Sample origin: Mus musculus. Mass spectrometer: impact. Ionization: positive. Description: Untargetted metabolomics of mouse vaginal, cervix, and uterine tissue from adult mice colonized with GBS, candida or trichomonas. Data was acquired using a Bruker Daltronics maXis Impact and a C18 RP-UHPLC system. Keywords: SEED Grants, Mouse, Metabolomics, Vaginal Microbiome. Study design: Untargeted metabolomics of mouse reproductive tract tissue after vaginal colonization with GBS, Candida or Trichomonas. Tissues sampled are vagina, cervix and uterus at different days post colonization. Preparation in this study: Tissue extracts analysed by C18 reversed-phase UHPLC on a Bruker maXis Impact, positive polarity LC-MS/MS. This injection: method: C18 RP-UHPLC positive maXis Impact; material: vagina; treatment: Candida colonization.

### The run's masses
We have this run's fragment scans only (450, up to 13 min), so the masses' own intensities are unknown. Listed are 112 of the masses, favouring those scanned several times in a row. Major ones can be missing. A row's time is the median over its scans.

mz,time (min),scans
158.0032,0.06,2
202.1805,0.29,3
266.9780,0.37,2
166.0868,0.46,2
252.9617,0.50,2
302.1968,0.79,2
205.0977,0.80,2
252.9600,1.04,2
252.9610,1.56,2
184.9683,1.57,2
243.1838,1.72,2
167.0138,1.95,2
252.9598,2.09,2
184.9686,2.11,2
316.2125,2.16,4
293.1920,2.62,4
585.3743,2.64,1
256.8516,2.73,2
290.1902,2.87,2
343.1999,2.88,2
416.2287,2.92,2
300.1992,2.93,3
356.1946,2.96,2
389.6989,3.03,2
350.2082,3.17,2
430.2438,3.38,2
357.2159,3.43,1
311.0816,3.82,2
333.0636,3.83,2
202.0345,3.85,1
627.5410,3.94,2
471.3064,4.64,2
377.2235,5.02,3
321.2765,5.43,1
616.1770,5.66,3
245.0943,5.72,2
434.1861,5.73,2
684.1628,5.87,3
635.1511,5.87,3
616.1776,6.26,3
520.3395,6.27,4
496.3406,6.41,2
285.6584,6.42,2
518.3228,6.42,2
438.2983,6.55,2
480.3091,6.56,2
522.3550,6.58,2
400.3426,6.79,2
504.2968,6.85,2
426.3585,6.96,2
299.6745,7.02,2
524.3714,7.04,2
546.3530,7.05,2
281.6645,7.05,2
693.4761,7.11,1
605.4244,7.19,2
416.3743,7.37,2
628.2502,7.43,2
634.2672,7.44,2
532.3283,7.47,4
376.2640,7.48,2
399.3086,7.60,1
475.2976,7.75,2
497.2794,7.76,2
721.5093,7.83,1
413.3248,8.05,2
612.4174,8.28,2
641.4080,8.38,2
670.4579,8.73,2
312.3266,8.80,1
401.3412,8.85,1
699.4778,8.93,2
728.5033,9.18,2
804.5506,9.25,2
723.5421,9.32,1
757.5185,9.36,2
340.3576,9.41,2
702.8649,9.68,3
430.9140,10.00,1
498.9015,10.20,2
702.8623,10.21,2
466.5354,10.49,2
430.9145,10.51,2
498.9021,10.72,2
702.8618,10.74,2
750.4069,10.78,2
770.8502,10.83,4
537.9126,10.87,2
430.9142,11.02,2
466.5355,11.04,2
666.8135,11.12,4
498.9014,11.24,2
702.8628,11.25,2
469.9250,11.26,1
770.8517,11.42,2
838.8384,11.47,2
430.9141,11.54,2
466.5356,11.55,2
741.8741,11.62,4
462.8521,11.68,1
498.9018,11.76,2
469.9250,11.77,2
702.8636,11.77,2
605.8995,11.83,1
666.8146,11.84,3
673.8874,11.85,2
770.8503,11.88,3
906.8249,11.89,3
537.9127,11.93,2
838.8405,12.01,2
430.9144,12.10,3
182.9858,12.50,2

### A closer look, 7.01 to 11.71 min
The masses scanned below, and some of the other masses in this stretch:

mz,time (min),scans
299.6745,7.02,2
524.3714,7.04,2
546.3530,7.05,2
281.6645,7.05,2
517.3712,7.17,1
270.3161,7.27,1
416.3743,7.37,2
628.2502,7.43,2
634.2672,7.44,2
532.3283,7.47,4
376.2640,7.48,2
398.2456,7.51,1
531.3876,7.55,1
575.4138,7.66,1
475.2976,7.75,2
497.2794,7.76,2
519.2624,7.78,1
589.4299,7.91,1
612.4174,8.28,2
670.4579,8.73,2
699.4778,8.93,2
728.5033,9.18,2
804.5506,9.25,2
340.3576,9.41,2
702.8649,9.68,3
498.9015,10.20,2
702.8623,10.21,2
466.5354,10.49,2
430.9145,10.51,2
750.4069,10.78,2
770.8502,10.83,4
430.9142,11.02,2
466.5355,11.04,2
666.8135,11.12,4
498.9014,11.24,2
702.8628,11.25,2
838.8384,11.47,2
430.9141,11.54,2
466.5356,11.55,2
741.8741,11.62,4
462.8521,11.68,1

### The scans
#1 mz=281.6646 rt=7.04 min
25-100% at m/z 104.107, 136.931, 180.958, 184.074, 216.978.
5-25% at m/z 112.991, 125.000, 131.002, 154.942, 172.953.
No confident match or formula.

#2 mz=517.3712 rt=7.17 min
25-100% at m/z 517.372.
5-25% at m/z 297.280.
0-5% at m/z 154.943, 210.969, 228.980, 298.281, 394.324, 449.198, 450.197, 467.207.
Ion formula probably C26H54NaO8+. Another ion of the same compound would help confirm this.
Peaks: 297.280 C19H37O2+; 517.372 precursor

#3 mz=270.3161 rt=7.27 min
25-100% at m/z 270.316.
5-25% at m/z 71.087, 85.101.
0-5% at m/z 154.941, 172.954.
Composition C18H40N+; not identified further. A better scan would help confirm this.
Peaks: 71.087 C5H11+; 85.101 C6H13+; 270.316 precursor

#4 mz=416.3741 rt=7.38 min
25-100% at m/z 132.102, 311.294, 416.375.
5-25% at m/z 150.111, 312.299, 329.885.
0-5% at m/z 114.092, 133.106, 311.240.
Tentatively CCCCCCCCCCCCCCCCCC(=O)OCCN(CCO)CCO or a related isomer (C24H49NO4, [M+H]+). Class: Fatty Acyls.
Peaks: 114.092 C6H12NO+; 132.102 C6H14NO2+; 311.294 C20H39O2+; 416.375 precursor

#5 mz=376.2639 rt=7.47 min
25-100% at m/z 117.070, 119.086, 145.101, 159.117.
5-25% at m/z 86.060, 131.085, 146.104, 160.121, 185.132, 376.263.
Likely formula C26H33NO ([M+H]+, ion C26H34NO+).
Peaks: 86.060 C4H8NO+; 117.070 C9H9+; 119.086 C9H11+; 131.085 C10H11+; 145.101 C11H13+; 159.117 C12H15+; 376.263 precursor

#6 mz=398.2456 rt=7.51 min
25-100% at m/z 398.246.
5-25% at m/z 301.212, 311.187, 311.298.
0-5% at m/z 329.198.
Comes out with scan 5, and the two masses fit one molecule, C26H33NO, as [M+H]+ there and [M+Na]+ here. So this ion is probably C26H33NNaO+.

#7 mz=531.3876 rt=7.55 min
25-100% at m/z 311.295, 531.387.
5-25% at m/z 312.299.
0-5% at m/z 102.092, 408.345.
Likely formula C27H56O8 ([M+Na]+, ion C27H56NaO8+). Another ion of the same compound would help confirm this.
Peaks: 311.295 C20H39O2+; 531.387 precursor

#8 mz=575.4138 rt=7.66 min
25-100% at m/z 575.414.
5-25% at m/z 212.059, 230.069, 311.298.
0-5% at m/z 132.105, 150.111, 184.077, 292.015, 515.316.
Ion formula probably C29H60NaO9+. Another ion of the same compound would help confirm this.

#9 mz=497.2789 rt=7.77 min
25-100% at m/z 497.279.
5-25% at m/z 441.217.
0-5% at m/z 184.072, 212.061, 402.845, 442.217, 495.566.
Tentatively Cc1c(C)c(S(=O)(=O)NC(N)=NCCCC(N)C(=O)OC(C)(C)C)c(C)c2c1OC(C)(C)CC2 (C24H40N4O5S, [M+H]+). A better scan would help confirm this.
Candidates for C24H40N4O5S [M+H]+, with the chance of each: Cc1c(C)c(S(=O)(=O)NC(N)=NCCCC(N)C(=O)OC(C)(C)C)c(C)c2c1OC(C)(C)CC2: 0.53; none of these: 0.47
Peaks: 441.217 C20H33N4O5S+; 497.279 precursor

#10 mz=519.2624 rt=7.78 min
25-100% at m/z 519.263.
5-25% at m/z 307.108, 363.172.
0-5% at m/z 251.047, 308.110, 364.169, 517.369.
Appears at about the same time as scan 9, and together they fit one molecule, C24H40N4O5S, as [M+H]+ there and [M+Na]+ here. Tentatively Cc1c(C)c(S(=O)(=O)NC(N)=NCCCC(N)C(=O)OC(C)(C)C)c(C)c2c1OC(C)(C)CC2 (C24H40N4O5S, [M+Na]+). Another ion of the same compound would help confirm this.

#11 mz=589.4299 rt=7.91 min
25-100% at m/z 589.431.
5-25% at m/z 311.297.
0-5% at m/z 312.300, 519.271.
Ion formula probably C32H61O9+. A better scan would help confirm this.

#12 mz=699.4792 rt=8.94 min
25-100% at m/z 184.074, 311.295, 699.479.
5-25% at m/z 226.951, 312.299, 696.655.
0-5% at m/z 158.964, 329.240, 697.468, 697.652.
Tentatively the lipid PC 30:4 (C38H68NO8P, [M+H]+). What was isolated is the M+1 isotope of that ion.

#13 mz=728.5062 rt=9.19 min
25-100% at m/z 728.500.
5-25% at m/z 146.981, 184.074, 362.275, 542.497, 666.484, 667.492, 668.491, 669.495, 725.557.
Not annotated.

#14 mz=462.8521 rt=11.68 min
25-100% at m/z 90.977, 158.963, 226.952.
Reads as salt cluster ion (C4H8O10Cl2Na6K+).

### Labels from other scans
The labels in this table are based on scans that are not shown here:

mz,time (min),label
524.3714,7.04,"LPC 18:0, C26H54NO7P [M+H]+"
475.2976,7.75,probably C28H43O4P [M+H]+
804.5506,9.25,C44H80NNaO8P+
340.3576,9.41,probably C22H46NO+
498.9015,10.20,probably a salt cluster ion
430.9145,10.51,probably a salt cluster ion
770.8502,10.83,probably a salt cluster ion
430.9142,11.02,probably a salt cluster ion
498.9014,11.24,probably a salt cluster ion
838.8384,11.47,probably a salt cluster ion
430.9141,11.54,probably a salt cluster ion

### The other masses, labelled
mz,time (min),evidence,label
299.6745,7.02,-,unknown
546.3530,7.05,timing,probably [M+Na]+ of the molecule that gives 524.3714 (LPC 18:0)
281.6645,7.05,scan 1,unknown
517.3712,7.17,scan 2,tentatively C26H54NaO8+
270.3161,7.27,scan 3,probably C18H40N+
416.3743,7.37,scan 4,"tentatively CCCCCCCCCCCCCCCCCC(=O)OCCN(CCO)CCO or an isomer, C24H49NO4 [M+H]+, usually a lab contaminant"
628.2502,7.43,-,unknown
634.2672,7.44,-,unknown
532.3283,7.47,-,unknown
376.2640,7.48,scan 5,probably C26H33NO [M+H]+
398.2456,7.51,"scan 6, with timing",probably [M+Na]+ of the molecule that gives 376.2640 (C26H33NO)
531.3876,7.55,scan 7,probably C27H56O8 [M+Na]+
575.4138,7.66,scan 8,tentatively C29H60NaO9+
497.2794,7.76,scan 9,"tentatively Cc1c(C)c(S(=O)(=O)NC(N)=NCCCC(N)C(=O)OC(C)(C)C)c(C)c2c1OC(C)(C)CC2, C24H40N4O5S [M+H]+"
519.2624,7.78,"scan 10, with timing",probably [M+Na]+ of the molecule that gives 497.2794 (C24H40N4O5S)
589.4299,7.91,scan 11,tentatively C32H61O9+
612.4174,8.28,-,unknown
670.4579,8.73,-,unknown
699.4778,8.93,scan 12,perhaps an isotope peak of C38H69NO8P+
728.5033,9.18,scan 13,unknown
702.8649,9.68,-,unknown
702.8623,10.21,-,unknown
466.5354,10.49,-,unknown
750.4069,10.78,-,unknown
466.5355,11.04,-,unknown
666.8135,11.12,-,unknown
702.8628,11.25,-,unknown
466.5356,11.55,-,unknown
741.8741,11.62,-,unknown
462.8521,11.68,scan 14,probably a salt cluster ion

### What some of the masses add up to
- At 7.04 min, 2 masses probably come from one molecule, LPC 18:0 (C26H54NO7P): 524.3714 [M+H]+ and 546.3530 [M+Na]+.
- At 7.48 min, 2 masses probably come from one molecule, C26H33NO: 376.2640 [M+H]+ and 398.2456 [M+Na]+.
- At 7.76 min, 2 masses probably come from one molecule, tentatively Cc1c(C)c(S(=O)(=O)NC(N)=NCCCC(N)C(=O)OC(C)(C)C)c(C)c2c1OC(C)(C)CC2 (C24H40N4O5S): 497.2794 [M+H]+ and 519.2624 [M+Na]+.